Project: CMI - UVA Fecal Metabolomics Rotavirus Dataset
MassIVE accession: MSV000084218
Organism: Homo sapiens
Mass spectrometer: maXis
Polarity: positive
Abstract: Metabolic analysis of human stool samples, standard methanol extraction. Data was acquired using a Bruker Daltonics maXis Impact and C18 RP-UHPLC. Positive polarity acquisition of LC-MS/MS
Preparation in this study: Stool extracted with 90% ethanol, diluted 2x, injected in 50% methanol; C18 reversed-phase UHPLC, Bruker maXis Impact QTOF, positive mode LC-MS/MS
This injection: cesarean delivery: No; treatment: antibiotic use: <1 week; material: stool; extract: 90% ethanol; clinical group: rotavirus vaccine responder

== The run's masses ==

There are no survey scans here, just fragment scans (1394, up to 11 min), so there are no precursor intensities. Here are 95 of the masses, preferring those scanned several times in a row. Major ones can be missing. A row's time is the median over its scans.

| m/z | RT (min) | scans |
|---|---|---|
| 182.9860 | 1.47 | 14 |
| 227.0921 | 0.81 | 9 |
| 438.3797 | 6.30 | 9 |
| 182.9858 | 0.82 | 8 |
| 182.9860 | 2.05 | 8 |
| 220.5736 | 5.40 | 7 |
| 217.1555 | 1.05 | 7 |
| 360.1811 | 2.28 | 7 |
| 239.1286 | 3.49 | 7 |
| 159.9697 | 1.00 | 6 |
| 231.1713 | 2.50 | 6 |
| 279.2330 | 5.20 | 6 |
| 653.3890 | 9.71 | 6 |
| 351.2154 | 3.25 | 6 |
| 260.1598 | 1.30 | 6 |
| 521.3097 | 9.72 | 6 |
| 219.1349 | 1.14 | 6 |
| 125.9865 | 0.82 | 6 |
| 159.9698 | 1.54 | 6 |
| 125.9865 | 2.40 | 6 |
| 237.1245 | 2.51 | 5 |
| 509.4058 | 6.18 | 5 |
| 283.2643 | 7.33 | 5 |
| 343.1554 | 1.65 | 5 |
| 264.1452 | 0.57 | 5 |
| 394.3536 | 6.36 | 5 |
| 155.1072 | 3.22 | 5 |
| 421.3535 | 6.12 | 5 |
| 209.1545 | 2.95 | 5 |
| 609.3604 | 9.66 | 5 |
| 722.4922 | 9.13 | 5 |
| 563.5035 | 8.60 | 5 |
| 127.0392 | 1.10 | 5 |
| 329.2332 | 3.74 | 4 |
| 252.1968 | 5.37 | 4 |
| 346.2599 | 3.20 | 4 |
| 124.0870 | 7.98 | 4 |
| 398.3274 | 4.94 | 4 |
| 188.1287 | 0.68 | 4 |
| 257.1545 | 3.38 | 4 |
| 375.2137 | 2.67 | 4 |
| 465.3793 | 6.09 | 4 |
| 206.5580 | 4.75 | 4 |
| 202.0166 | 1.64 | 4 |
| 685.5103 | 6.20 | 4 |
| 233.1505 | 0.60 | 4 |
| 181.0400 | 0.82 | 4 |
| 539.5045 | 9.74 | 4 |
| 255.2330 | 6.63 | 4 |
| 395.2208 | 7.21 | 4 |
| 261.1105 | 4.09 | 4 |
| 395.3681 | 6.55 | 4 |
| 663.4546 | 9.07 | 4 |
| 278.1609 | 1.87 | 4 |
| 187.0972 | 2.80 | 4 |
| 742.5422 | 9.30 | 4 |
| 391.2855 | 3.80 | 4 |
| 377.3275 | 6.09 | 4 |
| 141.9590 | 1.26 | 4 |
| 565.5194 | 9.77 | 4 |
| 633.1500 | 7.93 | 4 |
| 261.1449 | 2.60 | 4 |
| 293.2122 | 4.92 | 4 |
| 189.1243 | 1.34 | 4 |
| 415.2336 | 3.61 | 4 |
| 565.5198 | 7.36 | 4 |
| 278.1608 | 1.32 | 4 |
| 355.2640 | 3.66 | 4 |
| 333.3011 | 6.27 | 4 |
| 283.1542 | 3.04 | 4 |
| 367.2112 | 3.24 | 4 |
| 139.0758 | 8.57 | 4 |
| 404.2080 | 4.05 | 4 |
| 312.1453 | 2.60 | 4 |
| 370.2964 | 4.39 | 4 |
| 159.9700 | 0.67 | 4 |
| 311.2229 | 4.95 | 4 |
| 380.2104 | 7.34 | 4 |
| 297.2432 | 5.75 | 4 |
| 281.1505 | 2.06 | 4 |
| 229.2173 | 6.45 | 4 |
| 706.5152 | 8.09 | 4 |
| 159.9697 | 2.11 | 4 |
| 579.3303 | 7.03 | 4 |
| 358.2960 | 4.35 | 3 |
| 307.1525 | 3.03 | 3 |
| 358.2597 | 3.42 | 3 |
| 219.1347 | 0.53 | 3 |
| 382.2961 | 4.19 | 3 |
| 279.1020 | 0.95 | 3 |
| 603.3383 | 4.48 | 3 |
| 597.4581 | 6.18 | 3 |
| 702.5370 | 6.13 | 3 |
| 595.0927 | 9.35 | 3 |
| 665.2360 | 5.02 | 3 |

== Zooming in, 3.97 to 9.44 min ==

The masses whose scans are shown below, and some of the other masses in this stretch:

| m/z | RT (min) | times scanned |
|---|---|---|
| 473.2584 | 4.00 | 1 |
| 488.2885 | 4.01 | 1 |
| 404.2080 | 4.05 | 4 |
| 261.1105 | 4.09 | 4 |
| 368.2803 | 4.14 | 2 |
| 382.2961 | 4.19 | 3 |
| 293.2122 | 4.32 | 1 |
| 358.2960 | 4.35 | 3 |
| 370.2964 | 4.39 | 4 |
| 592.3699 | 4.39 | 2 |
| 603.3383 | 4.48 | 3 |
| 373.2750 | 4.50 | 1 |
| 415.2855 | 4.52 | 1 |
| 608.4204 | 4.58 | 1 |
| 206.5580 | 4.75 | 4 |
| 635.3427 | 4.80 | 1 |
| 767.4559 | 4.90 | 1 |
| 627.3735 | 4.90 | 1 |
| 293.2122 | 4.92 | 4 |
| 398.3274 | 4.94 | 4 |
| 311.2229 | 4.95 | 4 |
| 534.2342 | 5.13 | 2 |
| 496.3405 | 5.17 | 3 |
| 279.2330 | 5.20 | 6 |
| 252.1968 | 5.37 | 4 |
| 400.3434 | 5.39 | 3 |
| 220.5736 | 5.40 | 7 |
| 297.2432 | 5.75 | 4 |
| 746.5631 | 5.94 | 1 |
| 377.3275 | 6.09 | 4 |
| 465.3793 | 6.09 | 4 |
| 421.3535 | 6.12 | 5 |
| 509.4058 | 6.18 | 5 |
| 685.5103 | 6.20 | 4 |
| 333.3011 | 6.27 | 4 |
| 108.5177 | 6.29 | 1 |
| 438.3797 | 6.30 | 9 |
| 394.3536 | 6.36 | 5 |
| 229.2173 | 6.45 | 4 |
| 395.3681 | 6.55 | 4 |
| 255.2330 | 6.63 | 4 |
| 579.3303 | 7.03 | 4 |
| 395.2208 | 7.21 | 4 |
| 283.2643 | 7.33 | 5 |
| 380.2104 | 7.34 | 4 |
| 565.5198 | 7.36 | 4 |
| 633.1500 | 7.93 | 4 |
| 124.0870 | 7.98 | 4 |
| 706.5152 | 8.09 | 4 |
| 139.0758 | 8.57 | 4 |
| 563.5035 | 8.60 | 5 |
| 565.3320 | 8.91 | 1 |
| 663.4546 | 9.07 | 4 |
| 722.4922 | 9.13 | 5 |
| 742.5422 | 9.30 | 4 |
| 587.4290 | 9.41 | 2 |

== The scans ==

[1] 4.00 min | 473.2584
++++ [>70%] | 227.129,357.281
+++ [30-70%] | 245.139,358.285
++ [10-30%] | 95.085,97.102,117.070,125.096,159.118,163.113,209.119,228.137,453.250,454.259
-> C24H41O7S+; most likely C24H40O7S as [M+H]+. No structure assigned. (p = 0.91). Class: Steroids and steroid derivatives.
Peak assignments:
- 245.139 C12H21O5+
- 227.129 C12H19O4+
- 163.113 C11H15O+
- 159.118 C12H15+
- 125.096 C8H13O+
- 117.070 C9H9+
- 97.102 C7H13+
- 95.085 C7H11+

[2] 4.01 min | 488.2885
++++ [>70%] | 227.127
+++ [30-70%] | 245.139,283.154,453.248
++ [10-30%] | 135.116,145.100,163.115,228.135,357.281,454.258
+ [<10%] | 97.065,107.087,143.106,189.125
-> Low-mass fragments fit 97.065 C6H9O+.

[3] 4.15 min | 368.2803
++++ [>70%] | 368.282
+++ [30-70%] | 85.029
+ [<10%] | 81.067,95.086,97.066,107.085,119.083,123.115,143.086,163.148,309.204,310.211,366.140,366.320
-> Ion formula C21H38NO4+; adduct and structure open. (p = 0.98).
Peak assignments:
- 368.282 C21H38NO4+ precursor
- 163.148 C12H19+
- 143.086 C11H11+
- 97.066 C6H9O+
- 95.086 C7H11+
- 85.029 C4H5O2+

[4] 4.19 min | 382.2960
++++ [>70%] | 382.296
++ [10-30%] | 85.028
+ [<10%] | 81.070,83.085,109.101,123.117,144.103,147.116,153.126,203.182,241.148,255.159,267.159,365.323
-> acylcarnitine; CAR 15:2; C22H39NO4; [M+H]+. Double-bond position and branching are not determined.
Peak assignments:
- 382.296 C22H40NO4+ precursor
- 255.159 C14H23O4+
- 144.103 C7H14NO2+
- 123.117 C9H15+
- 109.101 C8H13+
- 85.028 C4H5O2+
- 83.085 C6H11+
- 81.070 C6H9+

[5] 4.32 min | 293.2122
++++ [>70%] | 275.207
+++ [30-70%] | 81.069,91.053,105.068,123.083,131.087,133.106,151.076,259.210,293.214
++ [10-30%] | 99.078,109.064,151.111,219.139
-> Ion formula C18H29O3+; adduct and structure open. Some main peaks are unassigned, so the spectrum may be mixed.

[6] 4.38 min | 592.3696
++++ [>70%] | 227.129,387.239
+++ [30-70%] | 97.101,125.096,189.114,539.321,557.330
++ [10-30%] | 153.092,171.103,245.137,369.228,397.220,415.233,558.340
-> C29H54NO11+; most likely C29H50O11 as [M+NH4]+. No structure assigned. (p = 0.97).
Peak assignments:
- 558.340 C29H50O10+•
- 539.321 C29H47O9+ (2 H2O + NH3 lost)
- 415.233 C21H35O8+
- 387.239 C20H35O7+
- 369.228 C20H33O6+
- 227.129 C12H19O4+
- 189.114 C9H17O4+
- 171.103 C9H15O3+
- 153.092 C9H13O2+
- 125.096 C8H13O+
- 97.101 C7H13+

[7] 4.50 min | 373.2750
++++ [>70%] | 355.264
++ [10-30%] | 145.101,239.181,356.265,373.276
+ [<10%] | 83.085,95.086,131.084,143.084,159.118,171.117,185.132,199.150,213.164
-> Ion formula C24H37O3+; adduct and structure open. (p = 1.00). Class: Steroids and steroid derivatives.
Peak assignments:
- 373.276 C24H37O3+ precursor
- 355.264 C24H35O2+ (H2O lost)
- 213.164 C16H21+
- 199.150 C15H19+
- 171.117 C13H15+
- 145.101 C11H13+
- 95.086 C7H11+
- 83.085 C6H11+

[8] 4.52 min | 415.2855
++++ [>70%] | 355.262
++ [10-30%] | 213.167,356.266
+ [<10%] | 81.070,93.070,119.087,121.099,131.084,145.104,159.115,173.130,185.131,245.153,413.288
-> C26H39O4+; most likely C26H38O4 as [M+H]+. No structure assigned.

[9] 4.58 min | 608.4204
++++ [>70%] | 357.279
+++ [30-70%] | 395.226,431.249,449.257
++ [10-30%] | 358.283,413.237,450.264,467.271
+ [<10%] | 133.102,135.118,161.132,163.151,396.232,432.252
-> Low-mass fragments fit 135.118 C10H15+, 133.102 C10H13+.

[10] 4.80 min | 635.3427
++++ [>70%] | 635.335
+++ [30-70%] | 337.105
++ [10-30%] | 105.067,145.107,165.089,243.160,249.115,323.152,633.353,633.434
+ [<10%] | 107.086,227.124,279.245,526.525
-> Low-mass fragments fit 107.086 C8H11+.

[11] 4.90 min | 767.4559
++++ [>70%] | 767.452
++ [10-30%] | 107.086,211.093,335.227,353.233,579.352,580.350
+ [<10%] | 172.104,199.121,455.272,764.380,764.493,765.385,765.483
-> Low-mass fragments fit 107.086 C8H11+.

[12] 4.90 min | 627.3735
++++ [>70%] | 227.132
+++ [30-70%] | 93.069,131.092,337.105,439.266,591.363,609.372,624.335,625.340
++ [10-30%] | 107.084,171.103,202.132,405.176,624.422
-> Unassigned.

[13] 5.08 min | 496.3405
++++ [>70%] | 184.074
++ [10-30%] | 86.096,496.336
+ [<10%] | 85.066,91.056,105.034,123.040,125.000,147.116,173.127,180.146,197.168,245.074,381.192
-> Ion formula C24H51NO7P+; adduct and structure open. (p = 0.99).
Peak assignments:
- 496.336 C24H51NO7P+ precursor
- 184.074 C5H15NO4P+
- 147.116 C11H15+
- 125.000 C2H6O4P+
- 105.034 C7H5O+
- 86.096 C5H12N+

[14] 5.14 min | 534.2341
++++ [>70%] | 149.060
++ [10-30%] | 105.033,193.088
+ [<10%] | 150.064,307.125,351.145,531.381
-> C27H36NO10+; most likely C27H32O10 as [M+NH4]+. No structure assigned. This scan alone may not settle the call. (p = 0.86).
Peak assignments:
- 351.145 C18H23O7+
- 149.060 C9H9O2+
- 105.033 C7H5O+
Possible structures for C27H32O10 [M+NH4]+ (probability):
- O=C(CCCC(=O)OCCOCCOC(=O)c1ccccc1)OCCOCCOC(=O)c1ccccc1 (in silico) (13%)
- CC(CC(=O)OCCOCCOC(=O)c1ccccc1)C(=O)OCCOCCOC(=O)c1ccccc1 (in silico) (3%)
- other (84%)

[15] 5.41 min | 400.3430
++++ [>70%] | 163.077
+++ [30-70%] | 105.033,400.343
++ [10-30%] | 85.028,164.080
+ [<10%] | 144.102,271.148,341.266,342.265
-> Ion formula C23H46NO4+; adduct and structure open. (p = 0.99). Class: Fatty Acyls.
Peak assignments:
- 400.343 C23H46NO4+ precursor
- 163.077 C10H11O2+
- 105.033 C7H5O+
- 85.028 C4H5O2+

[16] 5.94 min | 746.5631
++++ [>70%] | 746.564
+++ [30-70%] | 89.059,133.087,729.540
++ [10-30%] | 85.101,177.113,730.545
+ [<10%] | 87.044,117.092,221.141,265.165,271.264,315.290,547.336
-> Ion formula C37H80NO13+; adduct and structure open. (p = 0.96). Class: Organooxygen compounds.
Peak assignments:
- 746.564 C37H80NO13+ precursor
- 729.540 C37H77O13+ (NH3 lost)
- 547.336 C24H51O13+
- 315.290 C19H39O3+
- 271.264 C17H35O2+
- 265.165 C12H25O6+
- 221.141 C13H19NO2+•
- 177.113 C8H17O4+
- 133.087 C6H13O3+
- 117.092 C6H13O2+
- 89.059 C4H9O2+
- 87.044 C4H7O2+
- 85.101 C6H13+

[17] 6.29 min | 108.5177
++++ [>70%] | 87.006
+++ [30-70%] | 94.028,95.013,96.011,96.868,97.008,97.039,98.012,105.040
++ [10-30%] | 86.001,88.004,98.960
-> Unassigned.

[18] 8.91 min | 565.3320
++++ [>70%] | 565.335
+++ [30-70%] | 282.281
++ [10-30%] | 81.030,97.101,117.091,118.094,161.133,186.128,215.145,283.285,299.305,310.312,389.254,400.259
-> Low-mass fragments fit 161.133 C12H17+, 117.091 C6H13O2+, 97.101 C7H13+.

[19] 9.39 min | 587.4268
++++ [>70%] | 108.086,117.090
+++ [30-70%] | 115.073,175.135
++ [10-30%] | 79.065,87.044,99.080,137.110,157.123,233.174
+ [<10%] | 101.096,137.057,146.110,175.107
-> Low-mass fragments fit 157.123 C9H17O2+, 101.096 C6H13O+, 87.044 C4H7O2+.

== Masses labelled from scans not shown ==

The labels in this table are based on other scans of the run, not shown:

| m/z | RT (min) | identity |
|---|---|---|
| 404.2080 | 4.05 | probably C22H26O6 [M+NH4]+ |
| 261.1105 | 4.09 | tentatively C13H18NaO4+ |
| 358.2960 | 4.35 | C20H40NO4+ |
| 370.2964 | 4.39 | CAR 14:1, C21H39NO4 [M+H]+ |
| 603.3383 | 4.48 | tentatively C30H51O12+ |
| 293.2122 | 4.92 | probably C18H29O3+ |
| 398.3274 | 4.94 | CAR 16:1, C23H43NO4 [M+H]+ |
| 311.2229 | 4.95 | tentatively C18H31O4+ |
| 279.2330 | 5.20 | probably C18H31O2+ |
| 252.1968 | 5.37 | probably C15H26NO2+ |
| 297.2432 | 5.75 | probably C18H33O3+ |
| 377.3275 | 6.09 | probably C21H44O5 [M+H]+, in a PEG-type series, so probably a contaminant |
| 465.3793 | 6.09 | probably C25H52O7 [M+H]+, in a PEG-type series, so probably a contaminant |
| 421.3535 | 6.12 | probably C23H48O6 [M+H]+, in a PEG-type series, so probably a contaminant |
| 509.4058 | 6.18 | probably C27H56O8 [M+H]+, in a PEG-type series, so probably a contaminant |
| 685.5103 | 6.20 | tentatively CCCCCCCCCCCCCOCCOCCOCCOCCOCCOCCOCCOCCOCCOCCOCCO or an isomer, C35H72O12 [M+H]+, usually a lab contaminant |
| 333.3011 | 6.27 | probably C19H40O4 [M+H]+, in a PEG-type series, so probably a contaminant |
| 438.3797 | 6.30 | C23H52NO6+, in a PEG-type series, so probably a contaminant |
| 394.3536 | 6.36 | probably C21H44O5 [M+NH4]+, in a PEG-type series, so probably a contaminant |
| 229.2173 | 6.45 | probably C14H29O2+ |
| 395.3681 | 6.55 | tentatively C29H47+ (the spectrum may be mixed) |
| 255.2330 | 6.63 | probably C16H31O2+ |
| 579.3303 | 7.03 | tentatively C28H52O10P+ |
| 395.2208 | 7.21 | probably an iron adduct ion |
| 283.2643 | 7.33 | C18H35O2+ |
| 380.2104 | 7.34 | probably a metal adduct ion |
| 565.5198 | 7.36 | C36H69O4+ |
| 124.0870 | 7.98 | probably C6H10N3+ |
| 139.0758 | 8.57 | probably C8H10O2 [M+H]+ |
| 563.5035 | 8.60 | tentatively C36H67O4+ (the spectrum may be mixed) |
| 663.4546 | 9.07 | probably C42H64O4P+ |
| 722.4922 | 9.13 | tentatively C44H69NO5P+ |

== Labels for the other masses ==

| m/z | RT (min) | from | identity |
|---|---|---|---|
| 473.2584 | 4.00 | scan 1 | probably C24H40O7S [M+H]+ |
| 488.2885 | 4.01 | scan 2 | unassigned |
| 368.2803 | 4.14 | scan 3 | C21H38NO4+ |
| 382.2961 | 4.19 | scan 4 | CAR 15:2, C22H39NO4 [M+H]+ |
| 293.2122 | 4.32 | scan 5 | probably C18H29O3+ (the spectrum may be mixed) |
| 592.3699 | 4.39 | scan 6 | probably C29H50O11 [M+NH4]+ |
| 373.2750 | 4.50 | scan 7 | C24H37O3+ |
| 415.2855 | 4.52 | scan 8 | probably C26H38O4 [M+H]+ |
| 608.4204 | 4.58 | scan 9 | unassigned |
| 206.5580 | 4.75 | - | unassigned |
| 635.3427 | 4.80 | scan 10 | unassigned |
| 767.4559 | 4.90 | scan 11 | unassigned |
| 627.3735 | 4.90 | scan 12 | unassigned |
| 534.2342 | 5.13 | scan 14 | probably C27H32O10 [M+NH4]+ |
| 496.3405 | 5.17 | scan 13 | C24H51NO7P+ |
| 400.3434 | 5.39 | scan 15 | C23H46NO4+ |
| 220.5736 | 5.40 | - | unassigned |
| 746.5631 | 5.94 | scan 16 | C37H80NO13+, in a PEG-type series, so probably a contaminant |
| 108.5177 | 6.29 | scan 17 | unassigned |
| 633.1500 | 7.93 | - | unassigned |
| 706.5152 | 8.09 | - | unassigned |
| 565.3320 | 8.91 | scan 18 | unassigned |
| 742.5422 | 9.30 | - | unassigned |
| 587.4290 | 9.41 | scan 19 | unassigned |